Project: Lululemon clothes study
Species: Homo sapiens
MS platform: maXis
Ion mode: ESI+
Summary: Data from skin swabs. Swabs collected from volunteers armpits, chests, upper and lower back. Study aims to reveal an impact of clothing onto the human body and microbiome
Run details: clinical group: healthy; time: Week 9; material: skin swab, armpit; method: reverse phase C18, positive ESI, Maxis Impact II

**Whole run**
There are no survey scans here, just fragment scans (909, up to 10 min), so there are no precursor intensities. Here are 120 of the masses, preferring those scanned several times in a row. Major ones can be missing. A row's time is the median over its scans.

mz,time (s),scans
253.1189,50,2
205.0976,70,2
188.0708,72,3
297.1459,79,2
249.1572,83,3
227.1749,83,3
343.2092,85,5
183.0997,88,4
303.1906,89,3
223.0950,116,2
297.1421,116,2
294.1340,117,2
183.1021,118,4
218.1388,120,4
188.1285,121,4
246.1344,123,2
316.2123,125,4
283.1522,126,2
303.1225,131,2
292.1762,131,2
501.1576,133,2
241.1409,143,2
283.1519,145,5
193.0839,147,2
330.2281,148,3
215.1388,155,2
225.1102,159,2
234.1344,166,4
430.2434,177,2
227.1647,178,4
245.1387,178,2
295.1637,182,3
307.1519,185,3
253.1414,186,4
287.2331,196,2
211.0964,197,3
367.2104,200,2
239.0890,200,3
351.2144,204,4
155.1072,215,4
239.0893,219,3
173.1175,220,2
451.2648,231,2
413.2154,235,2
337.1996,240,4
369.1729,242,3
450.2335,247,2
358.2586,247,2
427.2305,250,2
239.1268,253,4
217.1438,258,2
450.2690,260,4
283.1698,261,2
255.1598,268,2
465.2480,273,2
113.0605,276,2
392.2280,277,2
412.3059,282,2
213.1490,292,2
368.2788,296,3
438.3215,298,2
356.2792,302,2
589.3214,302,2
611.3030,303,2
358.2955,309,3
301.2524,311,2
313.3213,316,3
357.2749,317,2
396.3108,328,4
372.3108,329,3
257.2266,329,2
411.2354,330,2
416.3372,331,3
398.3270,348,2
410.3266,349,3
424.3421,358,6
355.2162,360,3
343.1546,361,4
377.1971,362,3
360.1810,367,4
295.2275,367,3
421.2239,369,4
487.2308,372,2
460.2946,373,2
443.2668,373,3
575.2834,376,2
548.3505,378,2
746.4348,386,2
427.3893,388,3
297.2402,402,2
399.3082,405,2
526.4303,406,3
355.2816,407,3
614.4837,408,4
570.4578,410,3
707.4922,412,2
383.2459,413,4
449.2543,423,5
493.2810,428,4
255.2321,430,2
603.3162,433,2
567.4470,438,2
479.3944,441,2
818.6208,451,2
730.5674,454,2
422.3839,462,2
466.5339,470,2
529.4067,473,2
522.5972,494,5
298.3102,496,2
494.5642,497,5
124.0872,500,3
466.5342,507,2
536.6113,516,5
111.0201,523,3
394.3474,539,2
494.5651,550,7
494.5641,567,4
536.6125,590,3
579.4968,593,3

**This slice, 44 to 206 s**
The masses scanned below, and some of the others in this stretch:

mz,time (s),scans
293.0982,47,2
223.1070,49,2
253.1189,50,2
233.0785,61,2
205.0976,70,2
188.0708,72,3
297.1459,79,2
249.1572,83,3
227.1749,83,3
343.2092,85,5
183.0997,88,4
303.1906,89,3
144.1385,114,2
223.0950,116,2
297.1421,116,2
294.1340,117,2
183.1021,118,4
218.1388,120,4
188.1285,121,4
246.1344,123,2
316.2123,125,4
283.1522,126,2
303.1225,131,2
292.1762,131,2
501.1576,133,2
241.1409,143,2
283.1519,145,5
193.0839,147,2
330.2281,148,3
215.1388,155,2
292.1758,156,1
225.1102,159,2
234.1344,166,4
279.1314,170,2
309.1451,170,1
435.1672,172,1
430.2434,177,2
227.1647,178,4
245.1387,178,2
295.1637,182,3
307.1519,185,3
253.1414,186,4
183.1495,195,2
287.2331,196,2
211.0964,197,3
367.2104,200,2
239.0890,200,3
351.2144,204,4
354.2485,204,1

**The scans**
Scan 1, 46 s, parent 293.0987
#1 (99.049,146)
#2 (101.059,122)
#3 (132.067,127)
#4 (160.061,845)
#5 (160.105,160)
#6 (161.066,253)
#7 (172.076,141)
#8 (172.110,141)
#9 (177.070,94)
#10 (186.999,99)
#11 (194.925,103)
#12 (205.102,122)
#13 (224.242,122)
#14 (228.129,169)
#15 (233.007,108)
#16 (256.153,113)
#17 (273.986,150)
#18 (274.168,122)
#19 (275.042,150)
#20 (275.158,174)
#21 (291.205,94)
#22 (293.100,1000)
[M+H]+ of C10H16N2O8; best candidate, uncertain: EDTA, O=C(O)CN(CCN(CC(=O)O)CC(=O)O)CC(=O)O.

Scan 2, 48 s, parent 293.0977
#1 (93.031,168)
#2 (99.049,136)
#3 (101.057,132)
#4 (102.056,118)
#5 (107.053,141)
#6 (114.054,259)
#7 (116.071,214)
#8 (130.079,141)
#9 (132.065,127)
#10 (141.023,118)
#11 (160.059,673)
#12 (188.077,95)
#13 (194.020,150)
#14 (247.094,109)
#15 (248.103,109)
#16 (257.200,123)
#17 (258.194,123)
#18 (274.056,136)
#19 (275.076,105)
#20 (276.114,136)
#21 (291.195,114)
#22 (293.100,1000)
[M+H]+ of C10H16N2O8; best candidate, uncertain: EDTA, O=C(O)CN(CCN(CC(=O)O)CC(=O)O)CC(=O)O.
Possible structures for C10H16N2O8 [M+H]+ (probability): EDTA, O=C(O)CN(CCN(CC(=O)O)CC(=O)O)CC(=O)O: 0.56; CN(CCN(C)C(C(=O)O)C(=O)O)C(C(=O)O)C(=O)O: 0.07; EDDS, O=C(O)CC(NCCNC(CC(=O)O)C(=O)O)C(=O)O: 0.07; 2-[3-(dicarboxymethylamino)propylamino]butanedioic acid, O=C(O)CC(NCCCNC(C(=O)O)C(=O)O)C(=O)O: 0.04; none of these: 0.26
Peak assignments: 293.100 C10H17N2O8+ precursor; 247.094 C9H15N2O6+ (loss of CH2O2); 160.059 C6H10NO4+; 132.065 C5H10NO3+; 116.071 C5H10NO2+; 114.054 C5H8NO2+; 102.056 C4H8NO2+

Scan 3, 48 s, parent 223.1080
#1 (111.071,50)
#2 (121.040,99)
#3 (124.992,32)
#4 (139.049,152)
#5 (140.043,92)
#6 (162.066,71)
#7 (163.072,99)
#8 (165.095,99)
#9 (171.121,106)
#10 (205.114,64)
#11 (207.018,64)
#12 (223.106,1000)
Ion formula probably C11H15N2O3+. This scan alone may not settle the call.

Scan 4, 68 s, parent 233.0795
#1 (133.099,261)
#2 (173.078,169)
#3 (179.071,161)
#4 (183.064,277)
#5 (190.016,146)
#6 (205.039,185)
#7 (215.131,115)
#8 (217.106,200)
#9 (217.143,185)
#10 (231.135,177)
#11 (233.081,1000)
Ion formula probably C11H14NaO4+. This ion alone may not settle the call.

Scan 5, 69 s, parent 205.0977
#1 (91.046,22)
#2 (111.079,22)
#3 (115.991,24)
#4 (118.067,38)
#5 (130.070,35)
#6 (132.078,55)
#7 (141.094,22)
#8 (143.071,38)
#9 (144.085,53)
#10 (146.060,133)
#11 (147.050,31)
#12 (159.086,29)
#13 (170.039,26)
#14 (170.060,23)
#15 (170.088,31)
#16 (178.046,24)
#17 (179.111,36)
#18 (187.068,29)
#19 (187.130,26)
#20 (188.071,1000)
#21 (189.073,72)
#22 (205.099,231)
Likely Tryptophan, NC(Cc1c[nH]c2ccccc12)C(=O)O (C11H12N2O2, [M+H]+). Class: Indoles and derivatives. This scan alone may not settle the call.
Possible structures for C11H12N2O2 [M+H]+ (probability): Tryptophan, NC(Cc1c[nH]c2ccccc12)C(=O)O: 0.72; none of these: 0.28
Peak assignments: 205.099 C11H13N2O2+ precursor; 188.071 C11H10NO2+ (loss of NH3); 146.060 C9H8NO+ (loss of C2H5NO)

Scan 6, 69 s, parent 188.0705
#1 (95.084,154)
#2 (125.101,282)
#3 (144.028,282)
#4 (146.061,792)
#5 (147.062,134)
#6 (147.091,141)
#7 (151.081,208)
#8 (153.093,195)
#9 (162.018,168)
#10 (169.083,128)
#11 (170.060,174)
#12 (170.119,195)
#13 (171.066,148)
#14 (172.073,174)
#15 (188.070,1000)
Comes out with scan 5, and the two masses fit one molecule, C11H12N2O2, as [M+H]+ there and [M+H-NH3]+ here. So this ion is probably C11H10NO2+.

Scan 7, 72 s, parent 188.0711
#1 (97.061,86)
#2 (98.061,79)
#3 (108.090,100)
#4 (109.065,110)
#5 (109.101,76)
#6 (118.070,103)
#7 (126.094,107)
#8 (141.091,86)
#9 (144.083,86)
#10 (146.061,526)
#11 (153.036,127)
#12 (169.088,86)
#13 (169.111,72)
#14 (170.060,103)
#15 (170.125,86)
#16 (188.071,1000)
Comes out with scan 5, and the two masses fit one molecule, C11H12N2O2, as [M+H]+ there and [M+H-NH3]+ here. That would make the ion C11H10NO2+.

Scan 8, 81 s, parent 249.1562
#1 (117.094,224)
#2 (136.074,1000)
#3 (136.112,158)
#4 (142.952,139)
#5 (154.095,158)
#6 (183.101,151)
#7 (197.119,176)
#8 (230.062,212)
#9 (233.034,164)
Ion formula C12H22N2NaO2+; adduct and structure open. This scan alone may not settle the call.
Peak assignments: 136.112 C9H14N+

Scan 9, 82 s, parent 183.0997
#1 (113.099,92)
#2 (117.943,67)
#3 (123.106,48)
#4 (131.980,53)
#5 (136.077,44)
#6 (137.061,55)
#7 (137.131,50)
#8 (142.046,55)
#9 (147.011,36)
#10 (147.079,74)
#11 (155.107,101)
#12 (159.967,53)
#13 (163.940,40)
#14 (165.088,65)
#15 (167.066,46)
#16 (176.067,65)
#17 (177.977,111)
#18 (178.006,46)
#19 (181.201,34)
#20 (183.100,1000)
Ion formula probably C10H15O3+. This scan alone may not settle the call.

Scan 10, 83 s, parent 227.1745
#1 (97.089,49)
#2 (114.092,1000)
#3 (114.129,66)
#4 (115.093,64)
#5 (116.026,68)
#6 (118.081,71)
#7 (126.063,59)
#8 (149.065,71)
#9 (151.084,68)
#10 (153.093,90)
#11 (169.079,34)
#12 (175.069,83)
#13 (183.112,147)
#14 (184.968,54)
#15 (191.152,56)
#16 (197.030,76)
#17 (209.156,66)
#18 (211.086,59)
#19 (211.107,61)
Ion formula C12H23N2O2+; adduct and structure open. This scan alone may not settle the call.
Peak assignments: 191.152 C12H19N2+ (loss of 2 H2O); 183.112 C9H15N2O2+ (loss of C3H8); 153.093 C9H13O2+ (loss of C3H10N2); 114.129 C7H16N+; 114.092 C6H12NO+

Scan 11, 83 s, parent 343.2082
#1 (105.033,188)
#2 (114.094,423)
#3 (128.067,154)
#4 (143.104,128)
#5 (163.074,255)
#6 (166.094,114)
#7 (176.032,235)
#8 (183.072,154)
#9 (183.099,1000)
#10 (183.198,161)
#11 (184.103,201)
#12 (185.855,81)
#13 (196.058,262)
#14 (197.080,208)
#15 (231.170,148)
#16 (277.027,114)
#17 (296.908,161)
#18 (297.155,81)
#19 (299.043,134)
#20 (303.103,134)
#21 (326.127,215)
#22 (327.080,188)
Ion formula C16H32NaO6+; adduct and structure open. This scan alone may not settle the call. Much of the strong signal is not assigned to this ion.

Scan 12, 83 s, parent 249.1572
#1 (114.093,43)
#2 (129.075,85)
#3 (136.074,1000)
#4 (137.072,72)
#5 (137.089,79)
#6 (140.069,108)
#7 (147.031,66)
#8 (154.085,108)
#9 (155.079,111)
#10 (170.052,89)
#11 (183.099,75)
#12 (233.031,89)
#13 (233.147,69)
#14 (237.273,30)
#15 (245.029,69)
Ion formula C12H22N2NaO2+; adduct and structure open. This scan alone may not settle the call.
Peak assignments: 155.079 C5H12N2NaO2+ (loss of C7H10); 137.072 C7H9N2O+; 114.093 C6H12NO+

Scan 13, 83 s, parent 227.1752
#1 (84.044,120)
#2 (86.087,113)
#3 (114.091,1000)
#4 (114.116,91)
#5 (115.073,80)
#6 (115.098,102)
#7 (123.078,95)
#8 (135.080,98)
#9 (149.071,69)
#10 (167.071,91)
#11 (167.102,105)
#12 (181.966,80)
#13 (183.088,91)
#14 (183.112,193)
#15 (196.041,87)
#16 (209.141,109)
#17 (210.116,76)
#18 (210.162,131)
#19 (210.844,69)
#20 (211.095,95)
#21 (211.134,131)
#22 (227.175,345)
Ion formula C12H23N2O2+; adduct and structure open. This scan alone may not settle the call.
Peak assignments: 227.175 C12H23N2O2+ precursor; 183.112 C9H15N2O2+ (loss of C3H8); 135.080 C9H11O+; 114.091 C6H12NO+; 84.044 C4H6NO+

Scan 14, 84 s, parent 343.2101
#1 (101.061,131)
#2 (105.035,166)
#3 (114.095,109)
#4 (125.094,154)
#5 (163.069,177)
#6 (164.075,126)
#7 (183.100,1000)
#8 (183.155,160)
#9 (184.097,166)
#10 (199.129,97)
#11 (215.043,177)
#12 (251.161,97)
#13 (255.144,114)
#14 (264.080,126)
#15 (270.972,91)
Ion formula C16H32NaO6+; adduct and structure open. This scan alone may not settle the call.
Peak assignments: 251.161 C13H24NaO3+ (loss of C3H8O3); 199.129 C9H20NaO3+; 105.035 C7H5O+; 101.061 C5H9O2+

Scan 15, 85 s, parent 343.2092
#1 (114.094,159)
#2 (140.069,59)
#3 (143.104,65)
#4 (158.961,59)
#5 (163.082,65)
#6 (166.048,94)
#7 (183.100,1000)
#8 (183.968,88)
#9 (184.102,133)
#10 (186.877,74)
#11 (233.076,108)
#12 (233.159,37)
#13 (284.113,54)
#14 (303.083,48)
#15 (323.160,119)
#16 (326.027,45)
Ion formula C16H32NaO6+; adduct and structure open. This scan alone may not settle the call.

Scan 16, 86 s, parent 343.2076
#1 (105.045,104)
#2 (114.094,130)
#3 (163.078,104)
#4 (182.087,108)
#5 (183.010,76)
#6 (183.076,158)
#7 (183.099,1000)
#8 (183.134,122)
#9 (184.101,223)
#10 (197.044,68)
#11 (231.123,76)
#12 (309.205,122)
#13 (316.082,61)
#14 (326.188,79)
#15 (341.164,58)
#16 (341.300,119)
Ion formula C16H32NaO6+; adduct and structure open. This scan alone may not settle the call.
Peak assignments: 183.134 C9H20NaO2+; 183.099 C8H16NaO3+

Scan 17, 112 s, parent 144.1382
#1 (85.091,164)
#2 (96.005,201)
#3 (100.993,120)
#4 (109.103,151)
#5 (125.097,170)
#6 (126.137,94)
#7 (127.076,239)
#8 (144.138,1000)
Ion formula probably C8H18NO+.

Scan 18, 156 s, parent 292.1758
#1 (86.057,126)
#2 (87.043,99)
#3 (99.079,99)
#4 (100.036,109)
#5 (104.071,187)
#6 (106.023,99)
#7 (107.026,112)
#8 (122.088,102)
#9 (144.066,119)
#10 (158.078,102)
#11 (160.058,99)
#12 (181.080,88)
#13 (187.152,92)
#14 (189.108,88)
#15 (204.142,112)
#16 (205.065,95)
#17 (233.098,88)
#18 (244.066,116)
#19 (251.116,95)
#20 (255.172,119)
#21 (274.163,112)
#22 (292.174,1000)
Small ions: 104.071 C4H10NO2+, 87.043 C4H7O2+.

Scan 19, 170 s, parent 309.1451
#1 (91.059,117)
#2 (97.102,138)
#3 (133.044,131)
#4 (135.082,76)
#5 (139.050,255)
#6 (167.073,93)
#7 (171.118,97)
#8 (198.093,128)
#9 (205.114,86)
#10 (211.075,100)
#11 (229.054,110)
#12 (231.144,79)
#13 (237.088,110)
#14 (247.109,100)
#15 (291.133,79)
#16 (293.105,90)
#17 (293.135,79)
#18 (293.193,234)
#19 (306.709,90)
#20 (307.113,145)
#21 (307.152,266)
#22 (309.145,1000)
Neutral losses: H2O to 291.133. Small ions: 97.102 C7H13+.

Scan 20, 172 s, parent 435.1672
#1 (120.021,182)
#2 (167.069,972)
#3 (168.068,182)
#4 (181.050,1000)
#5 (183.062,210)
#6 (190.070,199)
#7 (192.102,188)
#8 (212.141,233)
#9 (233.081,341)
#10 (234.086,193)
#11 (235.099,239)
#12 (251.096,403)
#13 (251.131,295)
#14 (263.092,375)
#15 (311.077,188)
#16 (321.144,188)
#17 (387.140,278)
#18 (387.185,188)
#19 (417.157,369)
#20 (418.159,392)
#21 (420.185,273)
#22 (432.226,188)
Ion formula probably C22H27O9+. This scan alone may not settle the call.
Possible structures for C22H26O9 [M+H]+ (probability): Ciwujiatone, COc1cc(C(=O)C2COC(c3cc(OC)c(O)c(OC)c3)C2CO)cc(OC)c1O: 0.24; none of these: 0.76
Peak assignments: 417.157 C22H25O8+ (loss of H2O); 387.140 C21H23O7+ (loss of CH4O2); 311.077 C14H15O8+; 263.092 C14H15O5+; 251.131 C14H19O4+; 235.099 C13H15O4+; 233.081 C13H13O4+; 181.050 C9H9O4+; 167.069 C9H11O3+

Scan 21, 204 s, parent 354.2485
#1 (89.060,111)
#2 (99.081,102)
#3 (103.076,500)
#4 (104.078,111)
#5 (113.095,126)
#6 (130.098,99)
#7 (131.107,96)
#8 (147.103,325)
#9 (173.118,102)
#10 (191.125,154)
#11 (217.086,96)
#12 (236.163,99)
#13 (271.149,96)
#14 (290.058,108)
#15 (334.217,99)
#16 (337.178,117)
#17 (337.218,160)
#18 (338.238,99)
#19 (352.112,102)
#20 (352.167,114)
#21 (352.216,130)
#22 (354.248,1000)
Small ions: 89.060 C4H9O2+. Commonly read as 89.060 (polyethylene glycol unit), though other structures fit. Tentative formulas, best first: C16H36NO7+, score 0.41.

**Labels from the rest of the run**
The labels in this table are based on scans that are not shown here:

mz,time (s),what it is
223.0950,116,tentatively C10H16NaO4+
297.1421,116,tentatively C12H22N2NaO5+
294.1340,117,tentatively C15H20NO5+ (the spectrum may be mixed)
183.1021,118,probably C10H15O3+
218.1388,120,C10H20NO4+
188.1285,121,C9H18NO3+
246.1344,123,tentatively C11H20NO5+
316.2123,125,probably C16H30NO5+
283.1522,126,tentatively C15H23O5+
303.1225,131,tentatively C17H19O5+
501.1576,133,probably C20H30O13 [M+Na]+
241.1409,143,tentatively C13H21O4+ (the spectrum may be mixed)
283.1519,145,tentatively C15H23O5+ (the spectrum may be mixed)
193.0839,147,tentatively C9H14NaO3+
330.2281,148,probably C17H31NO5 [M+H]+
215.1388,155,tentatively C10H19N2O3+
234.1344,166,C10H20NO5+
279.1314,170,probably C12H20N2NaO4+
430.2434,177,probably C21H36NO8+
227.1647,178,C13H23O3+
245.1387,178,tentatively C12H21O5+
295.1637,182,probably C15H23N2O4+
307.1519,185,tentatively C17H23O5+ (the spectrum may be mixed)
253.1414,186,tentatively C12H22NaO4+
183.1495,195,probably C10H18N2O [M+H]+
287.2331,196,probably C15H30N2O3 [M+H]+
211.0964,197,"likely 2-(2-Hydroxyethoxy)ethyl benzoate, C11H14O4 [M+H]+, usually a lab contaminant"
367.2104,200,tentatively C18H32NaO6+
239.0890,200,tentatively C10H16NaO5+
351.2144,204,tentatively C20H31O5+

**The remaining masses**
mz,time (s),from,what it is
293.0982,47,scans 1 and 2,"tentatively EDTA, C10H16N2O8 [M+H]+, usually a lab contaminant"
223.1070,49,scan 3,tentatively C11H15N2O3+
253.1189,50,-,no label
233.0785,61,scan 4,tentatively C11H14NaO4+
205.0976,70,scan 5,"likely Tryptophan, C11H12N2O2 [M+H]+"
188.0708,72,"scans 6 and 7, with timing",probably [M+H-NH3]+ of the molecule that gives 205.0976 (likely Tryptophan)
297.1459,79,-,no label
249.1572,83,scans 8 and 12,probably C12H22N2NaO2+
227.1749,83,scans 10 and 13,probably C12H23N2O2+
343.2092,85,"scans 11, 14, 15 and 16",probably C16H32NaO6+ (the spectrum may be mixed)
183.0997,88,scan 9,tentatively C10H15O3+
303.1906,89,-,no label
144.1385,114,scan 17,tentatively C8H18NO+
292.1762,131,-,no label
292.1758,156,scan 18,no label
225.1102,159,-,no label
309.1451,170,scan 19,no label
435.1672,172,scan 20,tentatively C22H27O9+
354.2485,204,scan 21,no label

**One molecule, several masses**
- At 70 s, 2 masses probably come from one molecule, likely Tryptophan (C11H12N2O2): 205.0976 [M+H]+ and 188.0708 [M+H-NH3]+.